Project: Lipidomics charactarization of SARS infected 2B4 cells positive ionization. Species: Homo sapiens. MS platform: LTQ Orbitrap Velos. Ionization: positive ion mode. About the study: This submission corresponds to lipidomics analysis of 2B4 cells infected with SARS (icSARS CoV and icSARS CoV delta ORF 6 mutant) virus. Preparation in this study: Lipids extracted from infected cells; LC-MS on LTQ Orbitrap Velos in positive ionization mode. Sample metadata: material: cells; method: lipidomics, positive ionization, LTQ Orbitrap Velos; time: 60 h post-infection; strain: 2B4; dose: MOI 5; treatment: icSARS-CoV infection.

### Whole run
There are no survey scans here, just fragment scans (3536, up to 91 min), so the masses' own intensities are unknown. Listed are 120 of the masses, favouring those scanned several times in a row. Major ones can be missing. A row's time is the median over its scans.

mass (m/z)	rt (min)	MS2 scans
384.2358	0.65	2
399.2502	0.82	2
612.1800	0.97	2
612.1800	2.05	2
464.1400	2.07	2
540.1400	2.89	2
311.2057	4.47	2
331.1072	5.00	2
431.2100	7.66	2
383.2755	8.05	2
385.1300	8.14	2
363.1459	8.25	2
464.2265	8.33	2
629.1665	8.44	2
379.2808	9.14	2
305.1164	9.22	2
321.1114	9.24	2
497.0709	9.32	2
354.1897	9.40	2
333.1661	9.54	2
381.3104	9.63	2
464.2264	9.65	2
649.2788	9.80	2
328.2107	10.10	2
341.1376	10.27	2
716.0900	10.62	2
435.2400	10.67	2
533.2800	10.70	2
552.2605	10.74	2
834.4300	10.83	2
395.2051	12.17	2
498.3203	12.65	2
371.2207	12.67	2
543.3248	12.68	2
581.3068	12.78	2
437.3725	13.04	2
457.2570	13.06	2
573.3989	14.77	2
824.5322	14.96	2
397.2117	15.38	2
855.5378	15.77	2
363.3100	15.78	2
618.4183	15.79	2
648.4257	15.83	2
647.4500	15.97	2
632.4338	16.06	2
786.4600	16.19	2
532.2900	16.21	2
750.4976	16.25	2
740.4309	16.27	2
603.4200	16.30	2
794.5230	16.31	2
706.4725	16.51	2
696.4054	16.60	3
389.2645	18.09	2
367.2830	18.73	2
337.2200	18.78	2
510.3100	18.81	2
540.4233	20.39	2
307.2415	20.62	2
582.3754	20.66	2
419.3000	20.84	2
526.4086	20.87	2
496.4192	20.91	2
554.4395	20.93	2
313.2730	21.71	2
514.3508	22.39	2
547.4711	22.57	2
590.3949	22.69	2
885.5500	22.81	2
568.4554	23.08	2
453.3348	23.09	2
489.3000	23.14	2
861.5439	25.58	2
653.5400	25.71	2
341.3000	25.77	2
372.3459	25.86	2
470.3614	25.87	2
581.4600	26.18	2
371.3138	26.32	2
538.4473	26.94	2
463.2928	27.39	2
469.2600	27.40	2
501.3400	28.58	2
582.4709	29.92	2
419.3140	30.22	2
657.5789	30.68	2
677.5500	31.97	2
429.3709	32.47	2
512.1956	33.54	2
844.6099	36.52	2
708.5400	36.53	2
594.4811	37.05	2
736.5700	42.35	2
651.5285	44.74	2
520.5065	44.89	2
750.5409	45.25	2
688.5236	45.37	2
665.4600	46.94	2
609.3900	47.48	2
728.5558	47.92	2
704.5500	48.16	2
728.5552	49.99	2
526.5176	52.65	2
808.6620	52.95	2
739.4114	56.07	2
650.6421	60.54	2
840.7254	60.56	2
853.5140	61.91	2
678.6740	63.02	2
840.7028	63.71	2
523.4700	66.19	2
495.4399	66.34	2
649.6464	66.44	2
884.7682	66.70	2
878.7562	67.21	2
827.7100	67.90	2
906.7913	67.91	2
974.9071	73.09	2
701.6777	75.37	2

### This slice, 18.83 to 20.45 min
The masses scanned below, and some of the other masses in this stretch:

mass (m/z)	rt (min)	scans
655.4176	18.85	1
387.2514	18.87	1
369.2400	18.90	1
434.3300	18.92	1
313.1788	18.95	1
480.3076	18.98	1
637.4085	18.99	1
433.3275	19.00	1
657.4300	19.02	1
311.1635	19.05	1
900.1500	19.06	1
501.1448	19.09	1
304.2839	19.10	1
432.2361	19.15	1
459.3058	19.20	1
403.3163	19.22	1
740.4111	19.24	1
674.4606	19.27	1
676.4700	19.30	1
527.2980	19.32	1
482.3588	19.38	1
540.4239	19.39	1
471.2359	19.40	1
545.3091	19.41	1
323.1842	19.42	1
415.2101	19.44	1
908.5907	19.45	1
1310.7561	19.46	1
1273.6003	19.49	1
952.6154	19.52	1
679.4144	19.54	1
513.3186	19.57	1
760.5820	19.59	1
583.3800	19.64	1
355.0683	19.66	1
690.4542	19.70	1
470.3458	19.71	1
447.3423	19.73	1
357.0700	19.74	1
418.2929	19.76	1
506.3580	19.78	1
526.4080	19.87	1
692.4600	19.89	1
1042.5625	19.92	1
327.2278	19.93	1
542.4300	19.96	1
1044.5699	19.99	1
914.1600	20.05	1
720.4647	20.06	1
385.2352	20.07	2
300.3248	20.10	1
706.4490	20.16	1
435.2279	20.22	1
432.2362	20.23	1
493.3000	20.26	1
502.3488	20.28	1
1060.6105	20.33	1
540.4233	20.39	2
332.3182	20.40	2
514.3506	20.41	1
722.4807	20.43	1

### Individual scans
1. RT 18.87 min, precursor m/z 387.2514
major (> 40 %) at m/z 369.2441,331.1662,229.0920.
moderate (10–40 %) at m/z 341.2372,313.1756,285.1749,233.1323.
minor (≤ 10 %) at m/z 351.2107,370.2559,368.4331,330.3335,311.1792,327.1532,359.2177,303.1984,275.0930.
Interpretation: Ion formula probably C24H35O4+. This scan alone may not settle the call. Much of the strong signal is not assigned to this ion.

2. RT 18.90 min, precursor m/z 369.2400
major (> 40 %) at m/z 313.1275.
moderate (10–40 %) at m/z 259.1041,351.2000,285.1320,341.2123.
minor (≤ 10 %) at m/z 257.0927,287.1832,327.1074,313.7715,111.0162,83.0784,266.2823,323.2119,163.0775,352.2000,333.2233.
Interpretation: Ion formula probably C24H33O3+. This scan alone may not settle the call. Much of the strong signal is not assigned to this ion.

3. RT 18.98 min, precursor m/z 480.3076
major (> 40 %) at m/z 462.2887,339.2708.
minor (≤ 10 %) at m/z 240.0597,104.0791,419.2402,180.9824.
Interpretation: Ion formula probably C23H47NO7P+. This scan alone may not settle the call. Much of the strong signal is not assigned to this ion.

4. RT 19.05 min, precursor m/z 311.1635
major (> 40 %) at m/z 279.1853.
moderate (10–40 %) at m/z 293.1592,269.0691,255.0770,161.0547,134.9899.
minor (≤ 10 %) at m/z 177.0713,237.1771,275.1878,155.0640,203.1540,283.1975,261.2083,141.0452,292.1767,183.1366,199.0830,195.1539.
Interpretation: Ion formula probably C20H23O3+. This scan alone may not settle the call. Much of the strong signal is not assigned to this ion.

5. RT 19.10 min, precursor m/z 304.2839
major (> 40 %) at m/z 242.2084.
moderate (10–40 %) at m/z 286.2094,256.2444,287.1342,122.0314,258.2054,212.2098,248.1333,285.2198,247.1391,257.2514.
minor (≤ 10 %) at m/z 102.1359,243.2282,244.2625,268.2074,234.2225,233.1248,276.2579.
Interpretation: Ion formula probably C17H38NO3+. This scan alone may not settle the call. Much of the strong signal is not assigned to this ion.

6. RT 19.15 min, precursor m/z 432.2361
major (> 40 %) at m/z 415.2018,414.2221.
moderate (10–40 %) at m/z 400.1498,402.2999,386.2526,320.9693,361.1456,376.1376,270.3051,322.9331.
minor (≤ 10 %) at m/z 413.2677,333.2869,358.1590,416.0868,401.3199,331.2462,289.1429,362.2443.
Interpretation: Ion formula probably C24H34NO6+. This scan alone may not settle the call.

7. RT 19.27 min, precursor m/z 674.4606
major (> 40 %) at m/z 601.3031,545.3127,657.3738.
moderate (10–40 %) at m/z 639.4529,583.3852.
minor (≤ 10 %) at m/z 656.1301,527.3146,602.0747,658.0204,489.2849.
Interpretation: Ion formula probably C39H64NO8+. This scan alone may not settle the call. Much of the strong signal is not assigned to this ion.

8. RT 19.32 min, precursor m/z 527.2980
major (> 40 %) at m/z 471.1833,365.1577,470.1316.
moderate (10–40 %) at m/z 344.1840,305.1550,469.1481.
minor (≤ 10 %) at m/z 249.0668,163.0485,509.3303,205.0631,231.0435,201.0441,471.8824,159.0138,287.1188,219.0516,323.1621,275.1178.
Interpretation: Ion formula probably C31H43O7+. This scan alone may not settle the call. Much of the strong signal is not assigned to this ion.

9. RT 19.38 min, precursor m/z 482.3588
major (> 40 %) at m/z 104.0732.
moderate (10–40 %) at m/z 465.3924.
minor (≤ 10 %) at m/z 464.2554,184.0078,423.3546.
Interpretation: Composition C24H53NO6P+; not identified further. This scan alone may not settle the call. Much of the strong signal is not assigned to this ion.

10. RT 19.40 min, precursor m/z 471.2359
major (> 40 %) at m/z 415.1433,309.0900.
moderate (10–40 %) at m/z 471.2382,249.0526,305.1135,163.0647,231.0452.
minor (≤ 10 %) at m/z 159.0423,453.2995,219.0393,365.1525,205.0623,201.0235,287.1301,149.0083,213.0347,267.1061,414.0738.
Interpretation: Composition C27H35O7+; not identified further. This scan alone may not settle the call. Much of the strong signal is not assigned to this ion.

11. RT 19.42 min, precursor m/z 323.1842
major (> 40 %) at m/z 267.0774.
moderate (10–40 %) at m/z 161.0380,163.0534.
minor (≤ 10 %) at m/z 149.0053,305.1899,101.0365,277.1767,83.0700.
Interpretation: Ion formula probably C18H27O5+. This scan alone may not settle the call. Much of the strong signal is not assigned to this ion.

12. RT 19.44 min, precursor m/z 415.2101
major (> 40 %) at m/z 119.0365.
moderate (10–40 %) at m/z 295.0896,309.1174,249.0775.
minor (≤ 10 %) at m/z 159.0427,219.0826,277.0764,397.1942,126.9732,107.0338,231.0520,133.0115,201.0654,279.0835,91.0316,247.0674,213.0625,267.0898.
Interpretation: Composition C24H31O6+; not identified further. This scan alone may not settle the call. Much of the strong signal is not assigned to this ion.

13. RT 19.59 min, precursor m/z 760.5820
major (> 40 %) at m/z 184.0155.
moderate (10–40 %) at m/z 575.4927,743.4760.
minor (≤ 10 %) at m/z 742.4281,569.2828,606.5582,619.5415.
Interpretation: Composition C42H83NO8P+; not identified further. Estimated probability 0.93. Likely class: Glycerophospholipids.
Annotated peaks:
- 184.0155 C7H7NO3P+
Candidates for C42H82NO8P [M+H]+, with the chance of each:
- 6% CCCCCCC=CCCCCCCCCCCCC(=O)OC(COC(=O)CCCCCCCCCCCCCCC)COP(=O)(O)OCCNC
- 94% other

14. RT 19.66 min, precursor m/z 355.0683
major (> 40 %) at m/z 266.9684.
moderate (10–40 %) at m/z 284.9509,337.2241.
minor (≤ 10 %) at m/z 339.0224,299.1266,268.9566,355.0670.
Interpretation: Reads as inorganic or metal-containing ion. This scan alone may not settle the call. Estimated probability 0.78.

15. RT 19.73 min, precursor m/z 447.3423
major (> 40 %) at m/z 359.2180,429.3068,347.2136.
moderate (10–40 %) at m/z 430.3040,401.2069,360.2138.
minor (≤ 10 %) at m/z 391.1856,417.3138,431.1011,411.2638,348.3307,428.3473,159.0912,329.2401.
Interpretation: Ion formula probably C26H48NaO4+. This scan alone may not settle the call. Much of the strong signal is not assigned to this ion.

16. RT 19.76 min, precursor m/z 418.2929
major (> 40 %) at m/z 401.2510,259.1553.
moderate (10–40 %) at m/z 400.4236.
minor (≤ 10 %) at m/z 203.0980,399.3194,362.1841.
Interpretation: Ion formula probably C25H40NO4+. This scan alone may not settle the call. Much of the strong signal is not assigned to this ion.

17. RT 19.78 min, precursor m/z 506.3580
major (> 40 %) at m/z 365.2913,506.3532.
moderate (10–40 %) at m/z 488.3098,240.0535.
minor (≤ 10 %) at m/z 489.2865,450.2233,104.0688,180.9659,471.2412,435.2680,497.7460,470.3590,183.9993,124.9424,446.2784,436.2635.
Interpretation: Ranked ion formulas (unconfirmed): C26H53NO6P+ 0.13.

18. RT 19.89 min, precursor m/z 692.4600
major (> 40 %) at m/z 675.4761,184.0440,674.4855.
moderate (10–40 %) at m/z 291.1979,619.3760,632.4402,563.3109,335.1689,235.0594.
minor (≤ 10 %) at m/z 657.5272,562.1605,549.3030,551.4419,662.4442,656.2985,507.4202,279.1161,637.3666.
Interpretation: Ion formula probably C41H62N3O6+. This scan alone may not settle the call. Much of the strong signal is not assigned to this ion.

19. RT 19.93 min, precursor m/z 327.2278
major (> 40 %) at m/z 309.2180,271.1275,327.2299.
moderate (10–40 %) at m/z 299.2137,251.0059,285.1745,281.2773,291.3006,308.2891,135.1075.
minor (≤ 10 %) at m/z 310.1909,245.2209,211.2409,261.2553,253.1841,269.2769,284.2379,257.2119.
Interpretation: Ion formula probably C20H32NaO2+.

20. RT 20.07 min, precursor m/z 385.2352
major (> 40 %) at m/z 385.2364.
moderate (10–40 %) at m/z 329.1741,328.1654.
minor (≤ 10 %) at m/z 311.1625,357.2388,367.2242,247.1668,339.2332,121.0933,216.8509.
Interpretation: Composition C24H33O4+; not identified further. Estimated probability 0.96.
Annotated peaks:
- 311.1625 C20H23O3+
- 328.1654 C20H24O4+•
- 329.1741 C20H25O4+
- 367.2242 C24H31O3+
- 385.2364 precursor

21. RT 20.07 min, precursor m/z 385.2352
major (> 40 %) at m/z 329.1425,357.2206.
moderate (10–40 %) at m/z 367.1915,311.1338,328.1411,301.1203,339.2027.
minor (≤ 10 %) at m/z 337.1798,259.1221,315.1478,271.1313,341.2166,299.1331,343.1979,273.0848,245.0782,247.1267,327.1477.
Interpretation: Composition C24H33O4+; not identified further. This scan alone may not settle the call. Much of the strong signal is not assigned to this ion.

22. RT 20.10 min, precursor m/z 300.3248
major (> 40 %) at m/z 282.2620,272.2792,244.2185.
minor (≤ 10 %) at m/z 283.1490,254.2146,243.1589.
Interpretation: Composition C19H42NO+; not identified further. This scan alone may not settle the call. Much of the strong signal is not assigned to this ion.

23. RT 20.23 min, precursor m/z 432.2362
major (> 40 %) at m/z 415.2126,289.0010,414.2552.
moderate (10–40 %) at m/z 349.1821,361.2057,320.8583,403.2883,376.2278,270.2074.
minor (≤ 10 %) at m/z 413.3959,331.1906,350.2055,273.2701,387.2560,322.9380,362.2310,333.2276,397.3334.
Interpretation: Ion formula probably C24H34NO6+.

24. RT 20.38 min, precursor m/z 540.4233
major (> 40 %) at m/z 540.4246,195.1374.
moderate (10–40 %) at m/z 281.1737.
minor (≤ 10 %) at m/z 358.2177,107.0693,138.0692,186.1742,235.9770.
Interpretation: Ion formula probably C31H58NO6+. This scan alone may not settle the call. Estimated probability 0.71.
Annotated peaks:
- 107.0693 C4H11O3+
- 195.1374 C12H19O2+
- 281.1737 C16H25O4+
- 540.4246 precursor

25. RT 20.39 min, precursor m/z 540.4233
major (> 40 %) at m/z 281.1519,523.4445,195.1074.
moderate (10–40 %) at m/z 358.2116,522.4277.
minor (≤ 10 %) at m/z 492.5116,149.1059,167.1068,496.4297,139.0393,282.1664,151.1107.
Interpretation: Ion formula probably C31H58NO6+. This scan alone may not settle the call.

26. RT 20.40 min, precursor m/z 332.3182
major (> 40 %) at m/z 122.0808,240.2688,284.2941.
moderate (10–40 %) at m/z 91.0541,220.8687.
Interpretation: By mass alone: 122.0808 C4H12NO3+, 91.0541 C7H7+.

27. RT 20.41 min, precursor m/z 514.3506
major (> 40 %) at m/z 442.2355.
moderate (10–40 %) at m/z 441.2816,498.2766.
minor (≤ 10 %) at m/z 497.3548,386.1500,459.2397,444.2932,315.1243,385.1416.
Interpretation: Ion formula probably C31H48NO5+. This scan alone may not settle the call. Much of the strong signal is not assigned to this ion.

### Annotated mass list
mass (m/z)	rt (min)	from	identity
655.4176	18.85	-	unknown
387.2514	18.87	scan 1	tentatively C24H35O4+ (the spectrum may be mixed)
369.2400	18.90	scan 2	tentatively C24H33O3+ (the spectrum may be mixed)
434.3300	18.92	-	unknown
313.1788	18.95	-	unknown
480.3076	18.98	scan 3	tentatively C23H47NO7P+ (the spectrum may be mixed)
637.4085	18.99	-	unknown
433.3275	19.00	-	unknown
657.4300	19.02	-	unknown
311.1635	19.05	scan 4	tentatively C20H23O3+ (the spectrum may be mixed)
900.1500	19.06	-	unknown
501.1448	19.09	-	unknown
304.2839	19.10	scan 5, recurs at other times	tentatively C17H38NO3+ (the spectrum may be mixed) (perhaps background, or a peak's tail)
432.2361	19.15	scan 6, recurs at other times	tentatively C24H34NO6+ (perhaps background, or a peak's tail)
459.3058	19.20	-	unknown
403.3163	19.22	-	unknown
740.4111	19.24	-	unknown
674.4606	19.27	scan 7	tentatively C39H64NO8+ (the spectrum may be mixed)
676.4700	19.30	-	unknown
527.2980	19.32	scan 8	tentatively C31H43O7+ (the spectrum may be mixed)
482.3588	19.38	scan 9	probably C24H53NO6P+ (the spectrum may be mixed)
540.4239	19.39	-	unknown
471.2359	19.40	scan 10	probably C27H35O7+ (the spectrum may be mixed)
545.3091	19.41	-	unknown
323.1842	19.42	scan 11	tentatively C18H27O5+ (the spectrum may be mixed)
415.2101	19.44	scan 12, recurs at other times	probably C24H31O6+ (the spectrum may be mixed) (perhaps background, or a peak's tail)
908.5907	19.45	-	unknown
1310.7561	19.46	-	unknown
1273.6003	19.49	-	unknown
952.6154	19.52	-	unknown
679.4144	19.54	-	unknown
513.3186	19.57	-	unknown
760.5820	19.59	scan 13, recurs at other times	C42H83NO8P+ (perhaps background, or a peak's tail)
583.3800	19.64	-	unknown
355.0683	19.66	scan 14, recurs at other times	probably an inorganic or metal-containing ion (perhaps background, or a peak's tail)
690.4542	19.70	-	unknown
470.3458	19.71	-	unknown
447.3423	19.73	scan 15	tentatively C26H48NaO4+ (the spectrum may be mixed)
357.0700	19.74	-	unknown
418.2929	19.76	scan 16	tentatively C25H40NO4+ (the spectrum may be mixed)
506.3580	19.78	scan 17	unknown
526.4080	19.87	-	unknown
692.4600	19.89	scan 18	tentatively C41H62N3O6+ (the spectrum may be mixed)
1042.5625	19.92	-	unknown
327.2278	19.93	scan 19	tentatively C20H32NaO2+
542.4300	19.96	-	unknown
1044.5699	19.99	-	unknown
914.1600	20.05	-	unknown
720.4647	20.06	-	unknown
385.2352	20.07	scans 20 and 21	C24H33O4+
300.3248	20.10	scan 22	probably C19H42NO+ (the spectrum may be mixed)
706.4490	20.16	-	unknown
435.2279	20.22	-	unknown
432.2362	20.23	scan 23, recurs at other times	tentatively C24H34NO6+ (perhaps background, or a peak's tail)
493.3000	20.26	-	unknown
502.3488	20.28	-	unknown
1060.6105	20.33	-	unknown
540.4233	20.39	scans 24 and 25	tentatively C31H58NO6+
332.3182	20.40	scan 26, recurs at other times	unknown (perhaps background, or a peak's tail)
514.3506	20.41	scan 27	tentatively C31H48NO5+ (the spectrum may be mixed)
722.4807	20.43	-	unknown